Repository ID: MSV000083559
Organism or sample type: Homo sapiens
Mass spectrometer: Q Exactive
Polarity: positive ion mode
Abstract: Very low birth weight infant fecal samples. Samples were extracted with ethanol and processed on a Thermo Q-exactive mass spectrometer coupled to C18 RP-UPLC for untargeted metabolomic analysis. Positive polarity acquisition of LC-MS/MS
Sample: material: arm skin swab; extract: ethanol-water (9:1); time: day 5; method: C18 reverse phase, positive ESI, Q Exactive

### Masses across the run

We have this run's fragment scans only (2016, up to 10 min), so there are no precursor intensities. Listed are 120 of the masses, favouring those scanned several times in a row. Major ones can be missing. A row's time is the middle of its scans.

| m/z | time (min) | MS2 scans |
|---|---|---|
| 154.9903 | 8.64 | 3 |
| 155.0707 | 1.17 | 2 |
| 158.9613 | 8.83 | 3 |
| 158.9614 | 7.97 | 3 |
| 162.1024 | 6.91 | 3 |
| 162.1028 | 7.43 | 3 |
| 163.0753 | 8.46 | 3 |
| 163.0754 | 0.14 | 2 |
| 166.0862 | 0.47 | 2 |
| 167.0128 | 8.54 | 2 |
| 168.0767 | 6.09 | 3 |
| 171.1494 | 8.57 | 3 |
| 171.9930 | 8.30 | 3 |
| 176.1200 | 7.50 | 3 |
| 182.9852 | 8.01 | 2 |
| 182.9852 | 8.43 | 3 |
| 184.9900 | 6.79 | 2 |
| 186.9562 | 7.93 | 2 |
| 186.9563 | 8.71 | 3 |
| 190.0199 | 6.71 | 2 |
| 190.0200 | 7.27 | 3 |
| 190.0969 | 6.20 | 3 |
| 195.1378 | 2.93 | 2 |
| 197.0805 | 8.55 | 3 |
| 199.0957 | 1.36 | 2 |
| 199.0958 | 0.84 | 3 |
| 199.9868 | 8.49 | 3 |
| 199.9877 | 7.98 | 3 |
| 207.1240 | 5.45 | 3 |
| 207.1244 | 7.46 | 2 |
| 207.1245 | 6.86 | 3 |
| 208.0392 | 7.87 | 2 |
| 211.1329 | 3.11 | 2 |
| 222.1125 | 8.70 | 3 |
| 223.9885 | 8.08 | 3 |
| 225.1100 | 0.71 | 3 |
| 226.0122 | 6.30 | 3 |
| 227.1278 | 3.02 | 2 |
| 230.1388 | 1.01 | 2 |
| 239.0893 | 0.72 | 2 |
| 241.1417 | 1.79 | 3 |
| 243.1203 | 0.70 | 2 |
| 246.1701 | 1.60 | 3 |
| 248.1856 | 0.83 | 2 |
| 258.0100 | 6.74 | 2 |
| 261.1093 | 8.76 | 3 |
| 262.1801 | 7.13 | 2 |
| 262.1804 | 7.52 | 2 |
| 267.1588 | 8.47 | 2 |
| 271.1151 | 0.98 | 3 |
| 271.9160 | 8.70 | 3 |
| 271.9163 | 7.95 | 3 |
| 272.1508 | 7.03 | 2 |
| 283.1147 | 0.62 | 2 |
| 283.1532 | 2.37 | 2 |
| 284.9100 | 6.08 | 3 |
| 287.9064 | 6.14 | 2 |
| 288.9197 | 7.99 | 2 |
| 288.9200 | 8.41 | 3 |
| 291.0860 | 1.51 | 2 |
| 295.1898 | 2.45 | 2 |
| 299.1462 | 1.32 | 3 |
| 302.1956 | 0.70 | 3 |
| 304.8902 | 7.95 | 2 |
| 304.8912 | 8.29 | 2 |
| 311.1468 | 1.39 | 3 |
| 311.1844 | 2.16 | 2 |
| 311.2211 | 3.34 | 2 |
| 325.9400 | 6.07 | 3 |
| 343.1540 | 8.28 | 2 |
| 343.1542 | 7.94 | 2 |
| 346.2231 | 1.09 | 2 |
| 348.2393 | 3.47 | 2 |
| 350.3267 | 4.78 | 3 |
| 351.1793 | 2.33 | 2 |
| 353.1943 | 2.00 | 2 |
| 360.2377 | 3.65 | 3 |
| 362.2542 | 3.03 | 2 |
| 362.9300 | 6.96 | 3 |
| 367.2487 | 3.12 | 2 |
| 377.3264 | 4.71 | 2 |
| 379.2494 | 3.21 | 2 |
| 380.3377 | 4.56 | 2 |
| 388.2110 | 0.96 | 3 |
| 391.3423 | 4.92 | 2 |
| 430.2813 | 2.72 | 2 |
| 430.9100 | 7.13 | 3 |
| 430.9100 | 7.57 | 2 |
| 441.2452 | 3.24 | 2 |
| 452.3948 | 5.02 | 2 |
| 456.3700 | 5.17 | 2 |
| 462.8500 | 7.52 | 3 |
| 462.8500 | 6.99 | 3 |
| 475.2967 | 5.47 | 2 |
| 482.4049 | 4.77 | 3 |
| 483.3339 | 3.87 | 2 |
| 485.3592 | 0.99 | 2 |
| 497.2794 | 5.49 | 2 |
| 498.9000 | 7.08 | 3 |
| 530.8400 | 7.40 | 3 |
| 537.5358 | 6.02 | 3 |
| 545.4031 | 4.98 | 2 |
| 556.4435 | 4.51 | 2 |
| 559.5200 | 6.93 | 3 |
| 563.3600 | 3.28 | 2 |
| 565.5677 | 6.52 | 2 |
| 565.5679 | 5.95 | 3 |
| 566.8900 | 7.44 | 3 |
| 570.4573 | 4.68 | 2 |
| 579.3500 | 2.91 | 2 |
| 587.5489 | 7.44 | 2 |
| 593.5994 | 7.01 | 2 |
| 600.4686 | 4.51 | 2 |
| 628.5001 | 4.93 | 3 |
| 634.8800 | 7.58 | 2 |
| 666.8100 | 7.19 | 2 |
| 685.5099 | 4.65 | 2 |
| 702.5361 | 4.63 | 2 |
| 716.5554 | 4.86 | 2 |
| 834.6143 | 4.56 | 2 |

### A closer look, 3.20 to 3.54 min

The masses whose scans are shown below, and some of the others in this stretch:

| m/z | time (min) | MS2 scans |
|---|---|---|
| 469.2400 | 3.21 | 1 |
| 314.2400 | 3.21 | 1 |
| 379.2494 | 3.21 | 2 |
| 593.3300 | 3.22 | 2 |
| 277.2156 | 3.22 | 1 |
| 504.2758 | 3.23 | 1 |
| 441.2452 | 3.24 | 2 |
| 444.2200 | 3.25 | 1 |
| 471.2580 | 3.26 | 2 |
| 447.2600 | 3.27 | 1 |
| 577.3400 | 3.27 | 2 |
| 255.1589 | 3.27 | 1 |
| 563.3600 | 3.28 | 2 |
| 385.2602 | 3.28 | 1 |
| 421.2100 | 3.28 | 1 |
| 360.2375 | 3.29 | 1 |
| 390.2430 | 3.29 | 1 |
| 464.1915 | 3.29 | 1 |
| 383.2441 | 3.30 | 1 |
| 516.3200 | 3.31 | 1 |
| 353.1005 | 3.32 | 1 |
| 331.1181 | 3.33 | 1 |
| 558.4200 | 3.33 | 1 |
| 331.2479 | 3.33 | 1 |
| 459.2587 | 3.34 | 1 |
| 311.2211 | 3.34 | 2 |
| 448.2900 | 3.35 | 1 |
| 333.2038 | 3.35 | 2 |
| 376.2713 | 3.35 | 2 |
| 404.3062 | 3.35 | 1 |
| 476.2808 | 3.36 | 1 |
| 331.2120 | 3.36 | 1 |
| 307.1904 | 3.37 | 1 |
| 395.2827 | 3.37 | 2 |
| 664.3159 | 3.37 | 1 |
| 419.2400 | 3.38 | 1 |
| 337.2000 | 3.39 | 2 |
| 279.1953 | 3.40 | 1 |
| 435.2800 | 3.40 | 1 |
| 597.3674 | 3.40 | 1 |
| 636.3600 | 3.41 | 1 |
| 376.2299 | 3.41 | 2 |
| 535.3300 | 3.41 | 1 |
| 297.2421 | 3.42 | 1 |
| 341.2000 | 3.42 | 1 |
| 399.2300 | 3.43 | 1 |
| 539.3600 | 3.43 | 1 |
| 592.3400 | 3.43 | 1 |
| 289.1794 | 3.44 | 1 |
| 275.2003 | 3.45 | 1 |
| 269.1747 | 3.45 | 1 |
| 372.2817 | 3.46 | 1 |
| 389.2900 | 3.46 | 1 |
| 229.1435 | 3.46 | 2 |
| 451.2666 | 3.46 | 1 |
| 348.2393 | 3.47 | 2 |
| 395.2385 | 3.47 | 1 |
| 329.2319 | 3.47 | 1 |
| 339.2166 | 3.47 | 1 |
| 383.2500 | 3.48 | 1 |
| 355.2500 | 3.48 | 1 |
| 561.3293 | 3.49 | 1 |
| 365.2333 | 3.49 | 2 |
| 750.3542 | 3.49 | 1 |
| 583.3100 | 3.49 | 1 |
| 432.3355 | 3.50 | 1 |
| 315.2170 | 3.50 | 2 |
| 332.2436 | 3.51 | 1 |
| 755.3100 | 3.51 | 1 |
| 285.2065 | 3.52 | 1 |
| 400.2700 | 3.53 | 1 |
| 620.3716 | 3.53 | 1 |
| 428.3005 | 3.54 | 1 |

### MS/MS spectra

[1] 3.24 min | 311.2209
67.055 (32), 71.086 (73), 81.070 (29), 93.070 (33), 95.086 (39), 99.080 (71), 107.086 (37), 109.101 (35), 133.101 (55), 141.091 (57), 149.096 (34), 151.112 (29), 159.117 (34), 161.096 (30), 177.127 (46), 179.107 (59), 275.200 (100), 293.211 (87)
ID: Composition C18H31O4+; not identified further.
Fragment ions:
293.211 = C18H29O3+ (H2O lost)
275.200 = C18H27O2+ (2 H2O lost)
179.107 = C11H15O2+
177.127 = C12H17O+
161.096 = C11H13O+
159.117 = C12H15+
151.112 = C10H15O+
149.096 = C10H13O+
141.091 = C8H13O2+
133.101 = C10H13+
109.101 = C8H13+
107.086 = C8H11+
99.080 = C6H11O+
95.086 = C7H11+
93.070 = C7H9+
81.070 = C6H9+
71.086 = C5H11+
67.055 = C5H7+

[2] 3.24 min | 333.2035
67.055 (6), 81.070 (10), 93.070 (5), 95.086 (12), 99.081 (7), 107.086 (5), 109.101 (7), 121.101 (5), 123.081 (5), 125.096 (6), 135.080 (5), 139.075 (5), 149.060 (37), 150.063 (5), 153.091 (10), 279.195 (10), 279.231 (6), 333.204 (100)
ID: Composition C18H30NaO4+; not identified further. This ion alone may not settle the call.
Fragment ions:
333.204 = C18H30NaO4+ precursor
153.091 = C9H13O2+
149.060 = C9H9O2+
139.075 = C8H11O2+
135.080 = C9H11O+
125.096 = C8H13O+
109.101 = C8H13+
107.086 = C8H11+
99.081 = C6H11O+
95.086 = C7H11+
93.070 = C7H9+
81.070 = C6H9+
67.055 = C5H7+

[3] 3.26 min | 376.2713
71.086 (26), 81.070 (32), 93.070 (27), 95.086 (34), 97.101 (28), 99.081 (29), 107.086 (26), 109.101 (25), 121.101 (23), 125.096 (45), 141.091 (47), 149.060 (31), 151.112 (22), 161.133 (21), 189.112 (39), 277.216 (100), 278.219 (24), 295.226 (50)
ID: Ion C19H38NO6+, likely [M+NH4]+ of C19H34O6; structure open.
Fragment ions:
295.226 = C18H31O3+
277.216 = C18H29O2+
189.112 = C9H17O4+
161.133 = C12H17+
151.112 = C10H15O+
149.060 = C9H9O2+
141.091 = C8H13O2+
125.096 = C8H13O+
109.101 = C8H13+
107.086 = C8H11+
99.081 = C6H11O+
97.101 = C7H13+
95.086 = C7H11+
93.070 = C7H9+
81.070 = C6H9+
71.086 = C5H11+

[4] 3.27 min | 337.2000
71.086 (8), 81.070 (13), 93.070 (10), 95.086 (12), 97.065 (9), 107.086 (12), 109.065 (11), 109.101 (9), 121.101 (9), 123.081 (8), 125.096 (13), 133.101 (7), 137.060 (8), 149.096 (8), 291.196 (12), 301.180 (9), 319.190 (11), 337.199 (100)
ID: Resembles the [M+H-H2O]+ spectrum of FA 18:3;O2 (m/z 293.2111); the precursor differs by +CO2. That gives C19H29O5+. The formula is firmer than the structure.
Fragment ions:
337.199 = C19H29O5+ precursor
319.190 = C19H27O4+ (H2O lost)
149.096 = C10H13O+
137.060 = C8H9O2+
133.101 = C10H13+
125.096 = C8H13O+
109.101 = C8H13+
109.065 = C7H9O+
107.086 = C8H11+
97.065 = C6H9O+
95.086 = C7H11+
93.070 = C7H9+
81.070 = C6H9+

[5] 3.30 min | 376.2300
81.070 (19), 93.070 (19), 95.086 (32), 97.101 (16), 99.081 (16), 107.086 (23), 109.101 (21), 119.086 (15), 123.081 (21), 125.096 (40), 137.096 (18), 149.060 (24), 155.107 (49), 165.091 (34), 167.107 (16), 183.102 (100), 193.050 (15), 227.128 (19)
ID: Formula candidates: C16H35NNaO7+, score 0.73; C18H34NO7+, score 0.26. If right, neutral C16H35NO7, [M+Na]+. If C16H35NNaO7+: fragment formulas: 183.102 C10H15O3+, 167.107 C10H15O2+, 165.091 C10H13O2+, 155.107 C9H15O2+, 149.060 C9H9O2+, 137.096 C9H13O+, 125.096 C8H13O+, 119.086 C9H11+, 109.101 C8H13+, 107.086 C8H11+, 99.081 C6H11O+, 97.101 C7H13+, 95.086 C7H11+, 93.070 C7H9+, 81.070 C6H9+. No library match.

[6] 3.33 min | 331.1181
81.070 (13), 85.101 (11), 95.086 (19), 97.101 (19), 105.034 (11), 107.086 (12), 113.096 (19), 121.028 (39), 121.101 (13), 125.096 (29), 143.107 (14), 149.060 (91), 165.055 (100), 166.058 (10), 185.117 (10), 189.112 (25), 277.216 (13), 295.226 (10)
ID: Ion C18H19O6+, likely [M+H]+ of C18H18O6; structure open. Likely class: Benzene and substituted derivatives.
Ranked candidates for C18H18O6 [M+H]+:
O=C(OCCOCCOC(=O)c1ccc(O)cc1)c1ccccc1 (in silico): 0.15
O=C(OCCOCCOC(=O)c1ccccc1O)c1ccccc1 (in silico): 0.03
other: 0.82
Fragment ions:
165.055 = C9H9O3+
149.060 = C9H9O2+
125.096 = C8H13O+
121.028 = C7H5O2+
113.096 = C7H13O+
107.086 = C8H11+
105.034 = C7H5O+
97.101 = C7H13+
95.086 = C7H11+
85.101 = C6H13+
81.070 = C6H9+

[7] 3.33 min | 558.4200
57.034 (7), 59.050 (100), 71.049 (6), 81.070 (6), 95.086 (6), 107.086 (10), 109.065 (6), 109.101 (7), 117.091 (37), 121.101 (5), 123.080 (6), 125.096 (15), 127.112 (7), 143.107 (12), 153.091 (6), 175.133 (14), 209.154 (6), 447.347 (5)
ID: Best structure, with high confidence: PPG (9), CC(O)COC(C)COC(C)COC(C)COC(C)COC(C)COC(C)COC(C)COC(C)CO (C27H56O10, [M+NH4]+). Likely class: Organooxygen compounds.
Ranked candidates for C27H56O10 [M+NH4]+:
PPG (9), CC(O)COC(C)COC(C)COC(C)COC(C)COC(C)COC(C)COC(C)COC(C)CO: 0.91
other: 0.09
Fragment ions:
209.154 = C13H21O2+
175.133 = C9H19O3+
153.091 = C9H13O2+
143.107 = C8H15O2+
127.112 = C8H15O+
125.096 = C8H13O+
117.091 = C6H13O2+
109.101 = C8H13+
109.065 = C7H9O+
107.086 = C8H11+
95.086 = C7H11+
81.070 = C6H9+
71.049 = C4H7O+
59.050 = C3H7O+
57.034 = C3H5O+

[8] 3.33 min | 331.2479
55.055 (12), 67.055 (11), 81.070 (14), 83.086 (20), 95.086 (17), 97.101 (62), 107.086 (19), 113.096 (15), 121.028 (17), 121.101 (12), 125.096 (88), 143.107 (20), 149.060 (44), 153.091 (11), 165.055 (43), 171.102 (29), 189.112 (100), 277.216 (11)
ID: Ion C18H35O5+, likely [M+H]+ of C18H34O5; structure open.
Fragment ions:
277.216 = C18H29O2+ (3 H2O lost)
189.112 = C9H17O4+
171.102 = C9H15O3+
153.091 = C9H13O2+
149.060 = C9H9O2+
143.107 = C8H15O2+
125.096 = C8H13O+
121.028 = C7H5O2+
113.096 = C7H13O+
107.086 = C8H11+
97.101 = C7H13+
95.086 = C7H11+
83.086 = C6H11+
81.070 = C6H9+
67.055 = C5H7+
55.055 = C4H7+

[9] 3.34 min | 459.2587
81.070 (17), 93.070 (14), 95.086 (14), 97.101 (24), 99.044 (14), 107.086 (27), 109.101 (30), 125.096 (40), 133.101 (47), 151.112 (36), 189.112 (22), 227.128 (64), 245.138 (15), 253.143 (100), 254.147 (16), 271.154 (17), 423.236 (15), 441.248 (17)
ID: Composition C23H39O9+; not identified further.
Fragment ions:
441.248 = C23H37O8+ (H2O lost)
423.236 = C23H35O7+ (2 H2O lost)
271.154 = C14H23O5+
253.143 = C14H21O4+
245.138 = C12H21O5+
227.128 = C12H19O4+
189.112 = C9H17O4+
151.112 = C10H15O+
133.101 = C10H13+
125.096 = C8H13O+
109.101 = C8H13+
107.086 = C8H11+
99.044 = C5H7O2+
97.101 = C7H13+
95.086 = C7H11+
93.070 = C7H9+
81.070 = C6H9+

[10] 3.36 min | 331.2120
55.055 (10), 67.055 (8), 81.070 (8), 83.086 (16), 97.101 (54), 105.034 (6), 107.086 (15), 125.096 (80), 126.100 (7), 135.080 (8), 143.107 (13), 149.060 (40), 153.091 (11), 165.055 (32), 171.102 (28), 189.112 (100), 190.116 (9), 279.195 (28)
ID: Ion C17H31O6+, likely [M+H]+ of C17H30O6; structure open.
Ranked candidates for C17H30O6 [M+H]+:
O=C(O)CCCCCCCOC(=O)CCCCCCCC(=O)O (in silico): 0.10
other: 0.90
Fragment ions:
189.112 = C9H17O4+
171.102 = C9H15O3+
165.055 = C9H9O3+
153.091 = C9H13O2+
149.060 = C9H9O2+
143.107 = C8H15O2+
135.080 = C9H11O+
125.096 = C8H13O+
107.086 = C8H11+
105.034 = C7H5O+
97.101 = C7H13+
83.086 = C6H11+
81.070 = C6H9+
67.055 = C5H7+
55.055 = C4H7+

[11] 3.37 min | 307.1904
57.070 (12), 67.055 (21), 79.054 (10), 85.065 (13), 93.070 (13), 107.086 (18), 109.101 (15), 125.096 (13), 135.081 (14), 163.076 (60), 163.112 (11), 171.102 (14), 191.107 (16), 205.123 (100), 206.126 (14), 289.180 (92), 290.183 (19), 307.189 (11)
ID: Composition C18H27O4+; not identified further.
Fragment ions:
307.189 = C18H27O4+ precursor
289.180 = C18H25O3+ (H2O lost)
205.123 = C13H17O2+
191.107 = C12H15O2+
171.102 = C9H15O3+
163.112 = C11H15O+
163.076 = C10H11O2+
135.081 = C9H11O+
125.096 = C8H13O+
109.101 = C8H13+
107.086 = C8H11+
93.070 = C7H9+
85.065 = C5H9O+
79.054 = C6H7+
67.055 = C5H7+
57.070 = C4H9+

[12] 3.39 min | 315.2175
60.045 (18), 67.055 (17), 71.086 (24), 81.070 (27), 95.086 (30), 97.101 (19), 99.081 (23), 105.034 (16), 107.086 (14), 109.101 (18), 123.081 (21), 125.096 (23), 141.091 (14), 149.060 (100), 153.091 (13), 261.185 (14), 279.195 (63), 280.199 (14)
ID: Ion C17H31O5+, likely [M+H]+ of C17H30O5; structure open.
Fragment ions:
279.195 = C17H27O3+ (2 H2O lost)
261.185 = C17H25O2+ (3 H2O lost)
153.091 = C9H13O2+
149.060 = C9H9O2+
141.091 = C8H13O2+
125.096 = C8H13O+
109.101 = C8H13+
107.086 = C8H11+
105.034 = C7H5O+
99.081 = C6H11O+
97.101 = C7H13+
95.086 = C7H11+
81.070 = C6H9+
71.086 = C5H11+
67.055 = C5H7+

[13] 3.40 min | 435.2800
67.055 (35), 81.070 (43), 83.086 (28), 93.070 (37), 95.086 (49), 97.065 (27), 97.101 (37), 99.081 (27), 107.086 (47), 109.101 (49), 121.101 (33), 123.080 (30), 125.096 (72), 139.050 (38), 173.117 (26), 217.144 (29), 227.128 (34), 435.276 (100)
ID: Fragments with one fitting formula: 109.101 C8H13+, 107.086 C8H11+, 97.101 C7H13+, 95.086 C7H11+, 93.070 C7H9+, 83.086 C6H11+, 81.070 C6H9+, 67.055 C5H7+. No formula scored well. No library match.

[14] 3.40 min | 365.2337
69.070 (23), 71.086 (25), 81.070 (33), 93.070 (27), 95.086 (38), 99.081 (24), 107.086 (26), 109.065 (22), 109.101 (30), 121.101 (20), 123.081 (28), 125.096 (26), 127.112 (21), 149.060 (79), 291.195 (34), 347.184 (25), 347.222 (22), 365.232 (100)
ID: Ion C21H33O5+, likely [M+H]+ of C21H32O5; structure open.
Fragment ions:
365.232 = C21H33O5+ precursor
347.222 = C21H31O4+ (H2O lost)
291.195 = C18H27O3+ (C3H6O2 lost)
149.060 = C9H9O2+
127.112 = C8H15O+
125.096 = C8H13O+
109.101 = C8H13+
109.065 = C7H9O+
107.086 = C8H11+
99.081 = C6H11O+
95.086 = C7H11+
93.070 = C7H9+
81.070 = C6H9+
71.086 = C5H11+
69.070 = C5H9+

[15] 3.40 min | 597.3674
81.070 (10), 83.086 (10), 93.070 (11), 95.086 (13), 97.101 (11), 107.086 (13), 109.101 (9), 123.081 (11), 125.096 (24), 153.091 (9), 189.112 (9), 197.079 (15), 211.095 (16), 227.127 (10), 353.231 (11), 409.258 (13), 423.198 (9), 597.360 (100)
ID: Fragments with one fitting formula: 109.101 C8H13+, 107.086 C8H11+, 97.101 C7H13+, 95.086 C7H11+, 93.070 C7H9+, 83.086 C6H11+, 81.070 C6H9+. No formula scored well. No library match.

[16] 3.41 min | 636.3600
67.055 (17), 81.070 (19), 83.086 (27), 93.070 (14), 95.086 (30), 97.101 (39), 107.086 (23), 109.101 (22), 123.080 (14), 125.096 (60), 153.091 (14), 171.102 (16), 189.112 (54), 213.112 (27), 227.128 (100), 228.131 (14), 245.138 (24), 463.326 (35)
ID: Ion C30H54NO13+, likely [M+NH4]+ of C30H50O13; structure open.
Fragment ions:
463.326 = C24H47O8+
245.138 = C12H21O5+
227.128 = C12H19O4+
213.112 = C11H17O4+
189.112 = C9H17O4+
171.102 = C9H15O3+
153.091 = C9H13O2+
125.096 = C8H13O+
109.101 = C8H13+
107.086 = C8H11+
97.101 = C7H13+
95.086 = C7H11+
93.070 = C7H9+
83.086 = C6H11+
81.070 = C6H9+
67.055 = C5H7+

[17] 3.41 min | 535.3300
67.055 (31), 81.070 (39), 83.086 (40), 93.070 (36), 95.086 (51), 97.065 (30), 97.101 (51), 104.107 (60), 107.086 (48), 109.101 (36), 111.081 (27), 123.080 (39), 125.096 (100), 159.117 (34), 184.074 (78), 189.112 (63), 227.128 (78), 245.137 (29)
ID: Fragments with one fitting formula: 159.117 C12H15+, 109.101 C8H13+, 107.086 C8H11+, 104.107 C5H14NO+, 97.101 C7H13+, 95.086 C7H11+, 93.070 C7H9+, 83.086 C6H11+, 81.070 C6H9+, 67.055 C5H7+. No formula scored well. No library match.

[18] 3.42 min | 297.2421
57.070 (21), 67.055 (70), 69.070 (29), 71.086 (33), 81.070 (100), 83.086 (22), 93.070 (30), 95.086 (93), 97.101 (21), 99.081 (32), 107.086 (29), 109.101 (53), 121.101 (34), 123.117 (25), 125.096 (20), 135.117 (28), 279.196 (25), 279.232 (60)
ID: Composition C18H33O3+; not identified further. This scan alone may not settle the call.
Fragment ions:
279.232 = C18H31O2+ (H2O lost)
135.117 = C10H15+
125.096 = C8H13O+
123.117 = C9H15+
109.101 = C8H13+
107.086 = C8H11+
99.081 = C6H11O+
97.101 = C7H13+
95.086 = C7H11+
93.070 = C7H9+
83.086 = C6H11+
81.070 = C6H9+
71.086 = C5H11+
69.070 = C5H9+
67.055 = C5H7+
57.070 = C4H9+

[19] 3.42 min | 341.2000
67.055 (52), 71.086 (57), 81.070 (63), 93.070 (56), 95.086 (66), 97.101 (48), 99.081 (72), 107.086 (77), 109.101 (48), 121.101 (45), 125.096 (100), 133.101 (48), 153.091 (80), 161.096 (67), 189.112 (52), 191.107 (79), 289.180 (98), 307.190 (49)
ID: Fragments with one fitting formula: 133.101 C10H13+, 109.101 C8H13+, 107.086 C8H11+, 97.101 C7H13+, 95.086 C7H11+, 93.070 C7H9+, 81.070 C6H9+, 71.086 C5H11+, 67.055 C5H7+. No formula scored well. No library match.

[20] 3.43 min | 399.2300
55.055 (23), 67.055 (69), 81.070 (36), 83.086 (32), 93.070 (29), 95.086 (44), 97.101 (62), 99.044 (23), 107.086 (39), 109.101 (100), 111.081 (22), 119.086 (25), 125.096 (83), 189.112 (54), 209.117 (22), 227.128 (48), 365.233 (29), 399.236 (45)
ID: Fragments with one fitting formula: 119.086 C9H11+, 109.101 C8H13+, 107.086 C8H11+, 97.101 C7H13+, 95.086 C7H11+, 93.070 C7H9+, 83.086 C6H11+, 81.070 C6H9+, 67.055 C5H7+, 55.055 C4H7+. Formula candidates: C20H35N2O4S+, score 0.10; C21H36O5P+, score 0.09. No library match.

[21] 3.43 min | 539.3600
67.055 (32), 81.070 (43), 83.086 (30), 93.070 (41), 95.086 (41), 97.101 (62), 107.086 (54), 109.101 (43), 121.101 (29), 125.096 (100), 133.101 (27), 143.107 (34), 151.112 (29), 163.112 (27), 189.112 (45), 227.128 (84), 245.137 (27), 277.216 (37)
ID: Tentative composition C30H51O8+.
Fragment ions:
277.216 = C18H29O2+
245.137 = C12H21O5+
227.128 = C12H19O4+
189.112 = C9H17O4+
163.112 = C11H15O+
151.112 = C10H15O+
143.107 = C8H15O2+
133.101 = C10H13+
125.096 = C8H13O+
109.101 = C8H13+
107.086 = C8H11+
97.101 = C7H13+
95.086 = C7H11+
93.070 = C7H9+
83.086 = C6H11+
81.070 = C6H9+
67.055 = C5H7+

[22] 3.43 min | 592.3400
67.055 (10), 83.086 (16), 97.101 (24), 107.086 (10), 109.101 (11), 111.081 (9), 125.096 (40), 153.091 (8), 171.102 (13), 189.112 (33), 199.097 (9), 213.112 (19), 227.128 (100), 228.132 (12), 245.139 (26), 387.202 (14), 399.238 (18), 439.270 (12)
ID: Fragments with one fitting formula: 109.101 C8H13+, 107.086 C8H11+, 97.101 C7H13+, 83.086 C6H11+, 67.055 C5H7+. No formula scored well. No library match.

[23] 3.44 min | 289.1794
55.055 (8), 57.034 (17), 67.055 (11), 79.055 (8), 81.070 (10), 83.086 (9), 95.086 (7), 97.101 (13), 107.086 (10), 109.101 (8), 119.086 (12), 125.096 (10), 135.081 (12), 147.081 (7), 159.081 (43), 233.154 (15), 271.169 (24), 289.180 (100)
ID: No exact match. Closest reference: FA 18:4;O ([M+H-H2O]+ 275.2006), shifted by +13.9793 (+O -H2). Ion formula C18H25O3+. The formula is firmer than the structure.
Fragment ions:
289.180 = C18H25O3+ precursor
271.169 = C18H23O2+ (H2O lost)
233.154 = C15H21O2+ (C3H4O lost)
159.081 = C11H11O+
147.081 = C10H11O+
135.081 = C9H11O+
125.096 = C8H13O+
119.086 = C9H11+
109.101 = C8H13+
107.086 = C8H11+
97.101 = C7H13+
95.086 = C7H11+
83.086 = C6H11+
81.070 = C6H9+
79.055 = C6H7+
67.055 = C5H7+
57.034 = C3H5O+
55.055 = C4H7+

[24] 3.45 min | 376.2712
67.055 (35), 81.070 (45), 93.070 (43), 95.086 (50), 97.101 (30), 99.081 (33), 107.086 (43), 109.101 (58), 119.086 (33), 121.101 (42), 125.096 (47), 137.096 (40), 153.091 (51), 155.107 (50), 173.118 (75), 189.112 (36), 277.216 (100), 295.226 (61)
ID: Ion C19H38NO6+, likely [M+NH4]+ of C19H34O6; structure open. This scan alone may not settle the call.
Fragment ions:
295.226 = C18H31O3+
277.216 = C18H29O2+
189.112 = C9H17O4+
173.118 = C9H17O3+
155.107 = C9H15O2+
153.091 = C9H13O2+
137.096 = C9H13O+
125.096 = C8H13O+
119.086 = C9H11+
109.101 = C8H13+
107.086 = C8H11+
99.081 = C6H11O+
97.101 = C7H13+
95.086 = C7H11+
93.070 = C7H9+
81.070 = C6H9+
67.055 = C5H7+

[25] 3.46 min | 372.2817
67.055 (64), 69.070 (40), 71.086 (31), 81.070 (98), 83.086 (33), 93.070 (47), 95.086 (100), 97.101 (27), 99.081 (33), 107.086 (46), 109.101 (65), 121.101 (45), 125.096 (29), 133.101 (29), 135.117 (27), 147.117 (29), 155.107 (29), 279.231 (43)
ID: Fragments with one fitting formula: 147.117 C11H15+, 135.117 C10H15+, 133.101 C10H13+, 109.101 C8H13+, 107.086 C8H11+, 97.101 C7H13+, 95.086 C7H11+, 93.070 C7H9+, 83.086 C6H11+, 81.070 C6H9+, 71.086 C5H11+, 69.070 C5H9+, 67.055 C5H7+. No formula scored well. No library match.

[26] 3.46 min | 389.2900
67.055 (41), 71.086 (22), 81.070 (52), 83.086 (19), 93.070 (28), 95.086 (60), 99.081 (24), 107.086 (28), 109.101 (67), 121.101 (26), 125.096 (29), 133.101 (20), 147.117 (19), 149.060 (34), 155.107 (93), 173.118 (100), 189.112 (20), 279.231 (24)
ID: Ion C21H41O6+, likely [M+H]+ of C21H40O6; structure open. This scan alone may not settle the call.
Fragment ions:
279.231 = C18H31O2+
189.112 = C9H17O4+
173.118 = C9H17O3+
155.107 = C9H15O2+
149.060 = C9H9O2+
147.117 = C11H15+
133.101 = C10H13+
125.096 = C8H13O+
109.101 = C8H13+
107.086 = C8H11+
99.081 = C6H11O+
95.086 = C7H11+
93.070 = C7H9+
83.086 = C6H11+
81.070 = C6H9+
71.086 = C5H11+
67.055 = C5H7+

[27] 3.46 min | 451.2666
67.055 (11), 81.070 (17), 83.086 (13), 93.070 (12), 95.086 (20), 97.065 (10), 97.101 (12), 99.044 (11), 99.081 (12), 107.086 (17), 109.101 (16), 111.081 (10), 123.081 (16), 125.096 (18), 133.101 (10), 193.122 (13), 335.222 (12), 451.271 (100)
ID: Tentative composition C25H39O7+. This scan alone may not settle the call.
Fragment ions:
451.271 = C25H39O7+ precursor
335.222 = C20H31O4+
193.122 = C12H17O2+
133.101 = C10H13+
125.096 = C8H13O+
111.081 = C7H11O+
109.101 = C8H13+
107.086 = C8H11+
99.081 = C6H11O+
99.044 = C5H7O2+
97.101 = C7H13+
97.065 = C6H9O+
95.086 = C7H11+
93.070 = C7H9+
83.086 = C6H11+
81.070 = C6H9+
67.055 = C5H7+

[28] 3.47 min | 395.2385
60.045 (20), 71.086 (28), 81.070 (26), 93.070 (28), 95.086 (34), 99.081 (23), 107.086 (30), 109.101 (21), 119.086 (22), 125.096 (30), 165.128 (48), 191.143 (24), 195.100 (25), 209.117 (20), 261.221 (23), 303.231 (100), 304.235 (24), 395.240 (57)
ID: Fragments with one fitting formula: 119.086 C9H11+, 109.101 C8H13+, 107.086 C8H11+, 95.086 C7H11+, 93.070 C7H9+, 81.070 C6H9+, 71.086 C5H11+, 60.045 C2H6NO+. No formula scored well. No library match.

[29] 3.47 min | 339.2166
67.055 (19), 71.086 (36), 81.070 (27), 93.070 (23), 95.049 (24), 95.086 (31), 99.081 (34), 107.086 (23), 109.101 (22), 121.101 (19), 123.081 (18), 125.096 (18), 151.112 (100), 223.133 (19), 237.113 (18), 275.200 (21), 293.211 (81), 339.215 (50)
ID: Composition C19H31O5+; not identified further. This scan alone may not settle the call.
Fragment ions:
339.215 = C19H31O5+ precursor
293.211 = C18H29O3+ (CH2O2 lost)
275.200 = C18H27O2+ (CH2O2 + H2O lost)
237.113 = C13H17O4+
223.133 = C13H19O3+
151.112 = C10H15O+
125.096 = C8H13O+
109.101 = C8H13+
107.086 = C8H11+
99.081 = C6H11O+
95.086 = C7H11+
95.049 = C6H7O+
93.070 = C7H9+
81.070 = C6H9+
71.086 = C5H11+
67.055 = C5H7+

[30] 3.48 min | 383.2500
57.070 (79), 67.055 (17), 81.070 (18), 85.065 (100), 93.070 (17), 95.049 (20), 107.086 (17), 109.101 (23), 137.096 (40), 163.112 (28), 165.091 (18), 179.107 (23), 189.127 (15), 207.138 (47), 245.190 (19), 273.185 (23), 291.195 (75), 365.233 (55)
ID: Fragments with one fitting formula: 109.101 C8H13+, 107.086 C8H11+, 93.070 C7H9+, 81.070 C6H9+, 67.055 C5H7+, 57.070 C4H9+. No formula scored well. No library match.

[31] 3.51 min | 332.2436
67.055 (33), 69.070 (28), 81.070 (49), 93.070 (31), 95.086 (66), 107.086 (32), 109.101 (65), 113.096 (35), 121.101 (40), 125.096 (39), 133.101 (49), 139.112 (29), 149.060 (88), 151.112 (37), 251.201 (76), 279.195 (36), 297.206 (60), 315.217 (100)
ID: Elutes with scan 12, and the two masses fit one molecule, C17H30O5, as [M+H]+ there and [M+NH4]+ here. The ion is then C17H34NO5+.
Fragment ions:
315.217 = C17H31O5+ (NH3 lost)
297.206 = C17H29O4+ (H2O + NH3 lost)
279.195 = C17H27O3+ (2 H2O + NH3 lost)
251.201 = C16H27O2+
151.112 = C10H15O+
149.060 = C9H9O2+
139.112 = C9H15O+
133.101 = C10H13+
125.096 = C8H13O+
113.096 = C7H13O+
109.101 = C8H13+
107.086 = C8H11+
95.086 = C7H11+
93.070 = C7H9+
81.070 = C6H9+
69.070 = C5H9+
67.055 = C5H7+

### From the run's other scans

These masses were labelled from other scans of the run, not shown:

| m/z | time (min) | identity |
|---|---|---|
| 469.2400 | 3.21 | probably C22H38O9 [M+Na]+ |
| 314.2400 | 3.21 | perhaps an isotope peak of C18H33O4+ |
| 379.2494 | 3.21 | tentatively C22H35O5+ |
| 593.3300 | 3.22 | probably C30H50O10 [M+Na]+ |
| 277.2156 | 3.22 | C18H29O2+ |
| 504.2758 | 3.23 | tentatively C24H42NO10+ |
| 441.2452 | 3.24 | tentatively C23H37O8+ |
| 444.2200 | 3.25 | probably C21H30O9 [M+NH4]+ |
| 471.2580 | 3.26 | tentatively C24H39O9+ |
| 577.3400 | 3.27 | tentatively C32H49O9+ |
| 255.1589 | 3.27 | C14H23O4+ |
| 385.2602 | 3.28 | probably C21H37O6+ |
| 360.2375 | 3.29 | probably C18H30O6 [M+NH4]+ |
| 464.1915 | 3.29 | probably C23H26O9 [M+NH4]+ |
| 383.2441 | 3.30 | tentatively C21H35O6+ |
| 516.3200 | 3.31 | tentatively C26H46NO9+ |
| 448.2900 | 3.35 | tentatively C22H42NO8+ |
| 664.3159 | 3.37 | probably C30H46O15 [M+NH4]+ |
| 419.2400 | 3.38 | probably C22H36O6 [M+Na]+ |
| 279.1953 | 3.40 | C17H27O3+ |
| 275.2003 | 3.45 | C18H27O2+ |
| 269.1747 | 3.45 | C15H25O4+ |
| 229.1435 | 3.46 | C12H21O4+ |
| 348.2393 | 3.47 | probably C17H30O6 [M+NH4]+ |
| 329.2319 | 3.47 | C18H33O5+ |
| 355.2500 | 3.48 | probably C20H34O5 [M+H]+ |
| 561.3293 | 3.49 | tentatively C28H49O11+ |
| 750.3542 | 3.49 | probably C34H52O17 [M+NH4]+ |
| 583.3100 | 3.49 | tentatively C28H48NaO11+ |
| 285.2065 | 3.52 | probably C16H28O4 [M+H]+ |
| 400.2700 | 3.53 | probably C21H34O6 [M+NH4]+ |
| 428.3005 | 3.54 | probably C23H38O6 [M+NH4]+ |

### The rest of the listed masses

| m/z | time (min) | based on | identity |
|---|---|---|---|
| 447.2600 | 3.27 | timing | probably [M+H]+ of the molecule that gives 469.2400 (C22H38O9) |
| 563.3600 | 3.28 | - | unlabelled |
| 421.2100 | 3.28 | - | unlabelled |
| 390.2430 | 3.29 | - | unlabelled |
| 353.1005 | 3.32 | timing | probably [M+Na]+ of the molecule that gives 331.1181 (C18H18O6) |
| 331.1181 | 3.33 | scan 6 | probably C18H18O6 [M+H]+ |
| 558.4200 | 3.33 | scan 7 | PPG (9), C27H56O10 [M+NH4]+, usually a lab contaminant |
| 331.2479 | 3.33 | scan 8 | probably C18H34O5 [M+H]+ |
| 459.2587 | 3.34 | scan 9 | C23H39O9+ |
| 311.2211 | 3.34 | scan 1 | C18H31O4+ |
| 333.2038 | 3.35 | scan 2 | probably C18H30NaO4+ |
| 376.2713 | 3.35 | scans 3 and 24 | probably C19H34O6 [M+NH4]+ |
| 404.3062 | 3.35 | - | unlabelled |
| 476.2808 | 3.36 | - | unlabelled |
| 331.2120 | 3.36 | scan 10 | probably C17H30O6 [M+H]+ |
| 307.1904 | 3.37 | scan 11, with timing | probably [M+H-2H2O]+ of the molecule that gives 360.2375 (C18H30O6) |
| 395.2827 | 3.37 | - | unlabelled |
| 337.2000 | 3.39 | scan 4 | C19H29O5+ |
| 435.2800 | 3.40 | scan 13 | unlabelled |
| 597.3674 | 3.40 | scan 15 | unlabelled |
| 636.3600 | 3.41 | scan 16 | probably C30H50O13 [M+NH4]+ |
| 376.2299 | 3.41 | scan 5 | unlabelled |
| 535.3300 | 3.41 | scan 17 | unlabelled |
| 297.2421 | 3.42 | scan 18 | probably C18H33O3+ |
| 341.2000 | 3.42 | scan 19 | unlabelled |
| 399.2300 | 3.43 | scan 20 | unlabelled |
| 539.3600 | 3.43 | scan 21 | tentatively C30H51O8+ |
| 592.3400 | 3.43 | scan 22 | unlabelled |
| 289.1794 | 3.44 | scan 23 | C18H25O3+ |
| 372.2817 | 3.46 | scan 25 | unlabelled |
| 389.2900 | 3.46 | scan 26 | probably C21H40O6 [M+H]+ |
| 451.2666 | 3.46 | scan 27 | tentatively C25H39O7+ |
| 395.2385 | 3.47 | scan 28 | unlabelled |
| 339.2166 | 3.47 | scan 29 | probably C19H31O5+ |
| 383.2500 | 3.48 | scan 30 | unlabelled |
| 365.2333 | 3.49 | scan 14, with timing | probably [M+H-H2O]+ of the molecule that gives 400.2700 (C21H34O6) |
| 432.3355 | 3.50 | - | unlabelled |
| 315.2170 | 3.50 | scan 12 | probably C17H30O5 [M+H]+ |
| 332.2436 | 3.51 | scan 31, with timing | probably [M+NH4]+ of the molecule that gives 315.2170 (C17H30O5) |
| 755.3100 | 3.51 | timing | probably [M+Na]+ of the molecule that gives 750.3542 (C34H52O17) |
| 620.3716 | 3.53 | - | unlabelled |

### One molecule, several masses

- At 3.21 min, 2 masses probably come from one molecule, C22H38O9: 469.2400 [M+Na]+ and 447.2600 [M+H]+.
- At 3.29 min, 2 masses probably come from one molecule, C18H30O6: 360.2375 [M+NH4]+ and 307.1904 [M+H-2H2O]+.
- At 3.33 min, 2 masses probably come from one molecule, C18H18O6: 331.1181 [M+H]+ and 353.1005 [M+Na]+.
- At 3.49 min, 2 masses probably come from one molecule, C34H52O17: 750.3542 [M+NH4]+ and 755.3100 [M+Na]+.
- At 3.50 min, 2 masses probably come from one molecule, C17H30O5: 315.2170 [M+H]+ and 332.2436 [M+NH4]+.
- At 3.53 min, 2 masses probably come from one molecule, C21H34O6: 400.2700 [M+NH4]+ and 365.2333 [M+H-H2O]+.